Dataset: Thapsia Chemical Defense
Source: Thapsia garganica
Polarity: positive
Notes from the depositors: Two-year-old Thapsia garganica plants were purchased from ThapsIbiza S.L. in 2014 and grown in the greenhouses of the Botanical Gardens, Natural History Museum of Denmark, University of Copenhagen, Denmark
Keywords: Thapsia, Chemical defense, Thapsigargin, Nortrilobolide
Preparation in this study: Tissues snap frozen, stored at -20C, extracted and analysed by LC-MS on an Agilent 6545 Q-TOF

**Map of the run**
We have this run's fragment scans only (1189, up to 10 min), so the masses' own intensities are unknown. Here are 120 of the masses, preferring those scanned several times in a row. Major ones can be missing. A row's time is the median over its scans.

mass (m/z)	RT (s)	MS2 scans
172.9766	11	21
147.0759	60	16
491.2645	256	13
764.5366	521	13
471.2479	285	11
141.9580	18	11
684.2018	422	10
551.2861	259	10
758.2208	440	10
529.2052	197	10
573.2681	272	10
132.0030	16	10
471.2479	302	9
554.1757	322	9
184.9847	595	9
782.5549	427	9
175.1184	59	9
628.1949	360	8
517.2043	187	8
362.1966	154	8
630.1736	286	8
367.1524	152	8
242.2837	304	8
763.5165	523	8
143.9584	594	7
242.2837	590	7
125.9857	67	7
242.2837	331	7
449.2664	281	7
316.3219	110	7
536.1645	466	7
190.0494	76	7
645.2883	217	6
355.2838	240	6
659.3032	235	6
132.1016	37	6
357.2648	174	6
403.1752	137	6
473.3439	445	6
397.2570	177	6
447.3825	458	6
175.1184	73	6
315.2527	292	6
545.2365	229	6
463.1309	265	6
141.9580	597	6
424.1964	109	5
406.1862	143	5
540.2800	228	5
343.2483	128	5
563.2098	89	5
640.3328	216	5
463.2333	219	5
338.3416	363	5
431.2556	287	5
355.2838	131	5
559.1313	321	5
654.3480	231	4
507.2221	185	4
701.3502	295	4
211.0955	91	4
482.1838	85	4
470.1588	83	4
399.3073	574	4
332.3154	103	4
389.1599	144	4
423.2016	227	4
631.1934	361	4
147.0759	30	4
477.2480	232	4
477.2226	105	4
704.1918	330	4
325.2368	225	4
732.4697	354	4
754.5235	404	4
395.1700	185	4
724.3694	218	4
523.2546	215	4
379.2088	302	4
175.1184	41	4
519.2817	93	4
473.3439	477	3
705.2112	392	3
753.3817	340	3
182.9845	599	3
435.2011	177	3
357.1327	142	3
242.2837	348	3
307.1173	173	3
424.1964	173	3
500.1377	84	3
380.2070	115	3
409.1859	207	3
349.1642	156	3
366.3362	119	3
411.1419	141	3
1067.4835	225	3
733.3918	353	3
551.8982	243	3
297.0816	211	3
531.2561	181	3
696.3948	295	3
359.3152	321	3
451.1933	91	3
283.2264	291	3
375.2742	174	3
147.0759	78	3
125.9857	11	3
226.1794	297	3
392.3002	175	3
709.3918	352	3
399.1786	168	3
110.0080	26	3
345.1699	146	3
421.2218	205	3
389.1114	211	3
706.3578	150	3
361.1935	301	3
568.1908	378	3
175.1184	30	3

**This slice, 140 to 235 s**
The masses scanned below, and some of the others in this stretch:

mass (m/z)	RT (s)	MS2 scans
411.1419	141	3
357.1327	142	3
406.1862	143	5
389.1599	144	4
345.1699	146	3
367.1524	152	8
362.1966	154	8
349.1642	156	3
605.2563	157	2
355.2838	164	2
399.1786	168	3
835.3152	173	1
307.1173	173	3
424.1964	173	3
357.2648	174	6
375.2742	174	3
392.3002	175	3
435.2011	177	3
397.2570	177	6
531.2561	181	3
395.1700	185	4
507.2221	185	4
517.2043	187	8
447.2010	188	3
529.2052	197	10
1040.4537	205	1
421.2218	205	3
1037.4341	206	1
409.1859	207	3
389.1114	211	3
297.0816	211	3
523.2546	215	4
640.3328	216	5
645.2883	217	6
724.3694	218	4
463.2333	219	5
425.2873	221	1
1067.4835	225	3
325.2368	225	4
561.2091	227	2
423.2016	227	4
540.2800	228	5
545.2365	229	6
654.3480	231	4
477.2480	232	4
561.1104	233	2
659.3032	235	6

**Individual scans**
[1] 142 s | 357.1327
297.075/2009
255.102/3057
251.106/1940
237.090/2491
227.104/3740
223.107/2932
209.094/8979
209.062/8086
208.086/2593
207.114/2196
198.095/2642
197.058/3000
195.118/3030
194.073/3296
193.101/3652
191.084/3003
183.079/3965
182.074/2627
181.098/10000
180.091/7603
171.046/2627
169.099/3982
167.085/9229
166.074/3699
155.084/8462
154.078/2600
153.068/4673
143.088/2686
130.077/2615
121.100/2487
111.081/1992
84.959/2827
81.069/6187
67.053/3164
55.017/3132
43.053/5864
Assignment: Ion C20H21O6+, likely [M+H]+ of C20H20O6; structure open.
Peak assignments: 43.053 C3H7+ | 55.017 C3H3O+ | 67.053 C5H7+ | 81.069 C6H9+ | 111.081 C7H11O+ | 121.100 C9H13+ | 130.077 C10H10+• | 155.084 C12H11+ | 167.085 C13H11+ | 183.079 C13H11O+ | 191.084 C15H11+ | 193.101 C15H13+ | 197.058 C13H9O2+ | 209.094 C15H13O+ | 237.090 C16H13O2+ | 251.106 C17H15O2+ | 255.102 C16H15O3+ | 297.075 C17H13O5+ (C3H8O lost)
Possible structures for C20H20O6 [M+H]+ (probability): CC(=O)OCc1cc(COC(C)=O)c(OC(C)=O)c(-c2ccccc2)c1 0.15 | not listed 0.85

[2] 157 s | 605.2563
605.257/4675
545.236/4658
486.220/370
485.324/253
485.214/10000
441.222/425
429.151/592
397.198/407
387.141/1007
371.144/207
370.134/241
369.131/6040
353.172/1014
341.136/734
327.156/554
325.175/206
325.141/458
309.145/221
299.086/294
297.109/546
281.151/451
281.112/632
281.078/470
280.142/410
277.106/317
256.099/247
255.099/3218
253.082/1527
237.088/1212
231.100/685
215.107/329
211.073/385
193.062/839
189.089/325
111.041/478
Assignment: Ion C29H42NaO12+, likely [M+Na]+ of C29H42O12; structure open.
Peak assignments: 111.041 C4H8NaO2+ | 193.062 C12H10NaO+ | 231.100 C14H15O3+ | 237.088 C14H14NaO2+ | 253.082 C14H14NaO3+ | 255.099 C14H16NaO3+ | 281.078 C15H14NaO4+ | 281.112 C16H18NaO3+ | 297.109 C16H18NaO4+ | 327.156 C18H24NaO4+ | 369.131 C19H22NaO6+ | 429.151 C21H26NaO8+ | 441.222 C24H34NaO6+ | 605.257 C29H42NaO12+ precursor

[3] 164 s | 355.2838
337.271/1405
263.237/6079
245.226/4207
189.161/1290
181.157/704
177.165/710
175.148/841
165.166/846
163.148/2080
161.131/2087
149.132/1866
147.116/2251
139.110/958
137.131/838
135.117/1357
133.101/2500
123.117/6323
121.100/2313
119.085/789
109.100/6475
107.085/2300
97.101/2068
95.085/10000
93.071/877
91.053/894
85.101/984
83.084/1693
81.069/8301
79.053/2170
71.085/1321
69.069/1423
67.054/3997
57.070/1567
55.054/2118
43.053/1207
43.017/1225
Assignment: Level 3: C21H38O4 | [M+H]+ | MG 18:2 or isomer. Class: monoacylglycerol.
Peak assignments: 79.053 C6H7+ | 81.069 C6H9+ | 85.101 C6H13+ | 91.053 C7H7+ | 95.085 C7H11+ | 97.101 C7H13+ | 107.085 C8H11+ | 109.100 C8H13+ | 119.085 C9H11+ | 121.100 C9H13+ | 123.117 C9H15+ | 133.101 C10H13+ | 135.117 C10H15+ | 137.131 C10H17+ | 139.110 C9H15O+ | 147.116 C11H15+ | 149.132 C11H17+ | 161.131 C12H17+ | 163.148 C12H19+ | 175.148 C13H19+ | 245.226 C18H29+ | 263.237 C18H31O+ (C3H8O3 lost) | 337.271 C21H37O3+ (H2O lost)

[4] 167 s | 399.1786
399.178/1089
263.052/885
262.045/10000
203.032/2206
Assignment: Best ion formula, uncertain: C21H28NaO6+.
Peak assignments: 203.032 C11H7O4+ | 263.052 C11H12NaO6+ | 399.178 C21H28NaO6+ precursor

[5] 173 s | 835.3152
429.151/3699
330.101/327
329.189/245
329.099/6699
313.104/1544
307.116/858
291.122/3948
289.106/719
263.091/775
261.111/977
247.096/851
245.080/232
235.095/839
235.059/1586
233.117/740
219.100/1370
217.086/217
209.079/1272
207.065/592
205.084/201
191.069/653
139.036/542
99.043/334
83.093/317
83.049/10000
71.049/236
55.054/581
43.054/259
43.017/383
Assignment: Best ion formula, uncertain: C42H52NaO16+. Another ion of the same compound would help confirm this.
Peak assignments: 55.054 C4H7+ | 83.049 C5H7O+ | 139.036 C5H8NaO3+ | 191.069 C11H11O3+ | 207.065 C11H11O4+ | 209.079 C11H13O4+ | 219.100 C13H15O3+ | 233.117 C14H17O3+ | 235.059 C12H11O5+ | 235.095 C13H15O4+ | 247.096 C14H15O4+ | 261.111 C15H17O4+ | 263.091 C14H15O5+ | 289.106 C16H17O5+ | 291.122 C16H19O5+ | 307.116 C16H19O6+

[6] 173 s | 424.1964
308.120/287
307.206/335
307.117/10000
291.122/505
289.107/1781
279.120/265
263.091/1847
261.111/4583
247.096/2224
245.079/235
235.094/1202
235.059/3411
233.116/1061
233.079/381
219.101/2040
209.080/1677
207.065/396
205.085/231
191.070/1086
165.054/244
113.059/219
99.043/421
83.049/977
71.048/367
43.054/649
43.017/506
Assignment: Ion C21H30NO8+, likely [M+NH4]+ of C21H26O8; structure open. This scan alone may not settle the call.
Peak assignments: 43.017 C2H3O+ | 43.054 C3H7+ | 83.049 C5H7O+ | 191.070 C11H11O3+ | 209.080 C11H13O4+ | 219.101 C13H15O3+ | 233.116 C14H17O3+ | 235.059 C12H11O5+ | 235.094 C13H15O4+ | 247.096 C14H15O4+ | 261.111 C15H17O4+ | 263.091 C14H15O5+ | 289.107 C16H17O5+ | 291.122 C16H19O5+ | 307.117 C16H19O6+

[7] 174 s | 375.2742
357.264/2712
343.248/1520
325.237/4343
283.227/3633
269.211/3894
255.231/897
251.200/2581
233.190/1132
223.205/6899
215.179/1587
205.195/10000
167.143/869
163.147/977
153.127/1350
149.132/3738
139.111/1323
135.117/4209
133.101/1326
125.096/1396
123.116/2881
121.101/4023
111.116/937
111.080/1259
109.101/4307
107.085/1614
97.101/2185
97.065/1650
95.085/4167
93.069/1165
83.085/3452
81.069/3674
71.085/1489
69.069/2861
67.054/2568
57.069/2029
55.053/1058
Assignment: Ion C20H39O6+, likely [M+H]+ of C20H38O6; structure open.
Peak assignments: 55.053 C4H7+ | 57.069 C4H9+ | 67.054 C5H7+ | 69.069 C5H9+ | 71.085 C5H11+ | 81.069 C6H9+ | 83.085 C6H11+ | 93.069 C7H9+ | 95.085 C7H11+ | 97.065 C6H9O+ | 97.101 C7H13+ | 107.085 C8H11+ | 109.101 C8H13+ | 111.080 C7H11O+ | 111.116 C8H15+ | 121.101 C9H13+ | 123.116 C9H15+ | 125.096 C8H13O+ | 133.101 C10H13+ | 135.117 C10H15+ | 139.111 C9H15O+ | 149.132 C11H17+ | 153.127 C10H17O+ | 163.147 C12H19+ | 167.143 C11H19O+ | 205.195 C15H25+ | 223.205 C15H27O+ | 255.231 C16H31O2+ | 269.211 C16H29O3+ | 283.227 C17H31O3+ (C3H8O3 lost) | 325.237 C19H33O4+ | 343.248 C19H35O5+ (CH4O lost) | 357.264 C20H37O5+ (H2O lost)
Possible structures for C20H38O6 [M+H]+ (probability): COC(=O)CCCCCCCCCCCCCCC(=O)OCC(O)CO (in silico) 0.21 | not listed 0.79

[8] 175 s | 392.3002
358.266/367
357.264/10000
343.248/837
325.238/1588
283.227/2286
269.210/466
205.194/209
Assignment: Ion C20H42NO6+, likely [M+NH4]+ of C20H38O6; structure open. This scan alone may not settle the call.
Peak assignments: 283.227 C17H31O3+ | 325.238 C19H33O4+ | 343.248 C19H35O5+ | 357.264 C20H37O5+ (H2O + NH3 lost)

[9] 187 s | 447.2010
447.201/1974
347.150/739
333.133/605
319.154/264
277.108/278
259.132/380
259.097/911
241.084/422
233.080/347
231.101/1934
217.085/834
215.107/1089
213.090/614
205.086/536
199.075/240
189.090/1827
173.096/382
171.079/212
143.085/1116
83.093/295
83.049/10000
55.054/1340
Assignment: Level 3: related to the [M+H]+ ion of Tifruticin, desoxy-3-dehydro-15-hydroxy, C=C1C(=O)OC2C=C(CO)C(=O)C=CC(C)(O)CC(OC(=O)C(C)=CC)C12, with +C4H6O (+70.0419 Da). Ion C24H31O8+, neutral C24H30O8. The link is tentative.
Peak assignments: 55.054 C4H7+ | 83.049 C5H7O+ | 143.085 C11H11+ | 171.079 C12H11O+ | 189.090 C12H13O2+ | 199.075 C13H11O2+ | 205.086 C12H13O3+ | 213.090 C14H13O2+ | 217.085 C13H13O3+ | 231.101 C14H15O3+ | 241.084 C15H13O3+ | 259.097 C15H15O4+ | 259.132 C16H19O3+ | 347.150 C19H23O6+ | 447.201 C24H31O8+ precursor

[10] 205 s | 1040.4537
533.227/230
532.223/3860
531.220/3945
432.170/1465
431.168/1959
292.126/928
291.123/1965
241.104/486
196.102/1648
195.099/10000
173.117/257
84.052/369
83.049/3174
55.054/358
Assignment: Ion formula C52H72NaO20+; adduct and structure open. The selected precursor is its M+1 isotope peak.

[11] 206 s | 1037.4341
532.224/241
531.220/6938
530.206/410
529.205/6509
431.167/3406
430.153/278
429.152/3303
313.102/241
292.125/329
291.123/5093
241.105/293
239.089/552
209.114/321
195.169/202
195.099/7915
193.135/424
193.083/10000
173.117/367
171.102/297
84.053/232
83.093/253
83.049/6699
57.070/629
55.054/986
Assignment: Small ions: 57.070 C4H9+, 55.054 C4H7+.

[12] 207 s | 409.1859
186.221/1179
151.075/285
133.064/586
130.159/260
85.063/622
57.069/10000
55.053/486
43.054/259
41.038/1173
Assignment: Best ion formula, uncertain: C21H29O8+.
Peak assignments: 41.038 C3H5+ | 55.053 C4H7+ | 57.069 C4H9+ | 133.064 C9H9O+

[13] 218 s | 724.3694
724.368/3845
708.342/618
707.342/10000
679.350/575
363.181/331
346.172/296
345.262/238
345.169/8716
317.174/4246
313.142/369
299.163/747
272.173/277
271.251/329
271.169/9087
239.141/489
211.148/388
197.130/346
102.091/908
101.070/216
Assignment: Formula candidates: C46H50N3O5+ 0.17; C44H51N3NaO5+ 0.15. Neutral losses: NH3 to 707.342. Small ions: 102.091 C5H12NO+.

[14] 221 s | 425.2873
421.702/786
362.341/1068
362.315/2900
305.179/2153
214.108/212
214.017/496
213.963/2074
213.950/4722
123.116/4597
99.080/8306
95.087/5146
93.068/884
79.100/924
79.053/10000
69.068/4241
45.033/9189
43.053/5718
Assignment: Small ions: 123.116 C9H15+, 79.053 C6H7+, 45.033 C2H5O+.

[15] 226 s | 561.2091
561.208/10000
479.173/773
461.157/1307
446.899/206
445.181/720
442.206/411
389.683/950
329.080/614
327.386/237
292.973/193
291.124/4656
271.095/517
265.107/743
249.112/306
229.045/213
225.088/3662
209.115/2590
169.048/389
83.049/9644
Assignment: Ion C27H38KO10+, likely [M+K]+ of C27H38O10; structure open.
Peak assignments: 83.049 C5H7O+ | 169.048 C8H9O4+ | 225.088 C10H18KO3+ | 265.107 C14H17O5+ | 271.095 C16H15O4+ | 461.157 C22H30KO8+ | 561.208 C27H38KO10+ precursor
Possible structures for C27H38O10 [M+K]+ (probability): Neohelmanthicin C, CC=C(C)C(=O)OC(c1cc(OC)c2c(c1)OCO2)C(C)OC(=O)C(C)(O)C(C)OC(=O)CCCCC 0.50 | not listed 0.50

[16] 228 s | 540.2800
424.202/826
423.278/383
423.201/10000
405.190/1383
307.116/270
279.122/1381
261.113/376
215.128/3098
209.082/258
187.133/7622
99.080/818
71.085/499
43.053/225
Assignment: Appears at about the same time as scan 15, and the two masses fit one molecule, C27H38O10, as [M+K]+ there and [M+NH4]+ here. [M+NH4]+ of C27H38O10; best candidate, uncertain: Neohelmanthicin C, CC=C(C)C(=O)OC(c1cc(OC)c2c(c1)OCO2)C(C)OC(=O)C(C)(O)C(C)OC(=O)CCCCC. Class: Benzodioxoles.
Peak assignments: 71.085 C5H11+ | 99.080 C6H11O+ | 187.133 C10H19O3+ | 215.128 C11H19O4+ | 279.122 C15H19O5+ | 405.190 C22H29O7+ | 423.201 C22H31O8+
Possible structures for C27H38O10 [M+NH4]+ (probability): Neohelmanthicin C, CC=C(C)C(=O)OC(c1cc(OC)c2c(c1)OCO2)C(C)OC(=O)C(C)(O)C(C)OC(=O)CCCCC 0.60 | not listed 0.40

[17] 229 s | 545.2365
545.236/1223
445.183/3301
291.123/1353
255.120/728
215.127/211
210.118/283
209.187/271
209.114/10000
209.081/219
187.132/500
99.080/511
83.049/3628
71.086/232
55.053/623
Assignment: Elutes with scan 16, and together they fit one molecule, C27H38O10, as [M+NH4]+ there and [M+Na]+ here. Likely Neohelmanthicin C, CC=C(C)C(=O)OC(c1cc(OC)c2c(c1)OCO2)C(C)OC(=O)C(C)(O)C(C)OC(=O)CCCCC (C27H38O10, [M+Na]+).
Peak assignments: 55.053 C4H7+ | 83.049 C5H7O+ (piece *C(=O)C(C)=CC) | 99.080 C6H11O+ (piece *C(=O)CCCCC) | 187.132 C10H19O3+ (piece *C(C)(O)C(C)OC(=O)CCCCC) | 209.114 C10H18NaO3+ | 255.120 C11H20NaO5+ | 291.123 C16H19O5+ (piece *C(C)C(OC(=O)C(C)=CC)c1cc(OC)c2c(c1)OCO2) | 545.236 C27H38NaO10+ precursor
Possible structures for C27H38O10 [M+Na]+ (probability): Neohelmanthicin C, CC=C(C)C(=O)OC(c1cc(OC)c2c(c1)OCO2)C(C)OC(=O)C(C)(O)C(C)OC(=O)CCCCC 0.73 | not listed 0.27

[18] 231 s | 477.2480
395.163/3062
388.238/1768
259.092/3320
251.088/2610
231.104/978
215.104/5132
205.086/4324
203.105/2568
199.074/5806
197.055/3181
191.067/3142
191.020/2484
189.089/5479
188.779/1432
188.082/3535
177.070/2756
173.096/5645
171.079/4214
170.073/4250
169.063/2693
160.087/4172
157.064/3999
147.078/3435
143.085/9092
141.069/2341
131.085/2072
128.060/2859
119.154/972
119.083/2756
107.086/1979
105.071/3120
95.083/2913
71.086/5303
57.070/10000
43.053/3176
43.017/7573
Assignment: Ion C26H37O8+, likely [M+H]+ of C26H36O8; structure open. This scan alone may not settle the call.
Peak assignments: 43.017 C2H3O+ | 43.053 C3H7+ | 57.070 C4H9+ | 71.086 C5H11+ | 107.086 C8H11+ | 131.085 C10H11+ | 141.069 C11H9+ | 143.085 C11H11+ | 157.064 C11H9O+ | 160.087 C11H12O+• | 169.063 C12H9O+ | 170.073 C12H10O+• | 171.079 C12H11O+ | 173.096 C12H13O+ | 177.070 C14H9+ | 188.082 C12H12O2+• | 189.089 C12H13O2+ | 199.074 C13H11O2+ | 203.105 C13H15O2+ | 205.086 C12H13O3+

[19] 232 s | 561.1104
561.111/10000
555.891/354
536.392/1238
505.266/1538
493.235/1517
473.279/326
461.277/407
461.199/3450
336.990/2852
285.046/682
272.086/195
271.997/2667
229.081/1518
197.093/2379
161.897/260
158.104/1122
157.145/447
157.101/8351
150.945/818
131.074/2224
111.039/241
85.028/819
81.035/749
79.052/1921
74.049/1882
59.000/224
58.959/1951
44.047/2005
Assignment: Small ions: 157.101 C12H13+, 85.028 C4H5O2+.

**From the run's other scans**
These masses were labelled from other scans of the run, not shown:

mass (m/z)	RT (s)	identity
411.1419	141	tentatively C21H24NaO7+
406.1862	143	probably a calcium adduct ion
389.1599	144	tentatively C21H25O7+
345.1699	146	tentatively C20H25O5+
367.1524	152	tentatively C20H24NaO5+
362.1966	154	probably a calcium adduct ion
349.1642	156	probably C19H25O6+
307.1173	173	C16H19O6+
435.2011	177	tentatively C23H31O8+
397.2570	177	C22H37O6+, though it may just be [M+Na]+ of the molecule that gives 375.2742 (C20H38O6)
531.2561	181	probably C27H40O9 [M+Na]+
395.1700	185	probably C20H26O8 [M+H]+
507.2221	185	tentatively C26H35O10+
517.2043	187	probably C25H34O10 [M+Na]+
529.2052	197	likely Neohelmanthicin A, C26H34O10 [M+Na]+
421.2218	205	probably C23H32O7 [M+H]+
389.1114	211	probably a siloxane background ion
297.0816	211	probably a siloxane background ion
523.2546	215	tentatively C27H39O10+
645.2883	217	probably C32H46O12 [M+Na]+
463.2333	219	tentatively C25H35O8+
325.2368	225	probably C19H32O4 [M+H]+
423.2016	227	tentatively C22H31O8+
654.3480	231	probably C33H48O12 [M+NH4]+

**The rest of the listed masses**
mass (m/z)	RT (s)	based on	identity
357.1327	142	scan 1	probably C20H20O6 [M+H]+
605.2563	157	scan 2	probably C29H42O12 [M+Na]+
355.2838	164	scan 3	tentatively MG 18:2 or an isomer, C21H38O4 [M+H]+
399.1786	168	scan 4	tentatively C21H28NaO6+
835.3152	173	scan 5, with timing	probably [2M+Na]+ of the molecule that gives 424.1964 (C21H26O8)
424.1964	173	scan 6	probably C21H26O8 [M+NH4]+
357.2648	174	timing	probably [M+H-H2O]+ of the molecule that gives 392.3002 (C20H38O6)
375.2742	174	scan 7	probably C20H38O6 [M+H]+
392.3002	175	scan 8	probably C20H38O6 [M+NH4]+
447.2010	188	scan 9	probably C24H30O8 [M+H]+
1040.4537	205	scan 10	perhaps an isotope peak of C52H72NaO20+
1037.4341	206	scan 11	unlabelled
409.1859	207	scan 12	tentatively C21H29O8+
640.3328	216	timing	probably [M+NH4]+ of the molecule that gives 645.2883 (C32H46O12)
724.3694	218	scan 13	unlabelled
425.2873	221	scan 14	unlabelled
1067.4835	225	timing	probably [2M+Na]+ of the molecule that gives 545.2365 (likely Neohelmanthicin C)
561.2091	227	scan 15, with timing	probably [M+K]+ of the molecule that gives 545.2365 (likely Neohelmanthicin C)
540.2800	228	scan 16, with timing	probably [M+NH4]+ of the molecule that gives 545.2365 (likely Neohelmanthicin C)
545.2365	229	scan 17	likely Neohelmanthicin C, C27H38O10 [M+Na]+
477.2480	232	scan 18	probably C26H36O8 [M+H]+
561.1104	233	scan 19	unlabelled
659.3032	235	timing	probably [M+Na]+ of the molecule that gives 654.3480 (C33H48O12)

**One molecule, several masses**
- At 173 s, 2 masses probably come from one molecule, C21H26O8: 424.1964 [M+NH4]+ and 835.3152 [2M+Na]+.
- At 175 s, 2 masses probably come from one molecule, C20H38O6: 392.3002 [M+NH4]+ and 357.2648 [M+H-H2O]+.
- At 217 s, 2 masses probably come from one molecule, C32H46O12: 645.2883 [M+Na]+ and 640.3328 [M+NH4]+.
- At 229 s, 4 masses probably come from one molecule, likely Neohelmanthicin C (C27H38O10): 545.2365 [M+Na]+, 540.2800 [M+NH4]+, 561.2091 [M+K]+ and 1067.4835 [2M+Na]+.
- At 231 s, 2 masses probably come from one molecule, C33H48O12: 654.3480 [M+NH4]+ and 659.3032 [M+Na]+.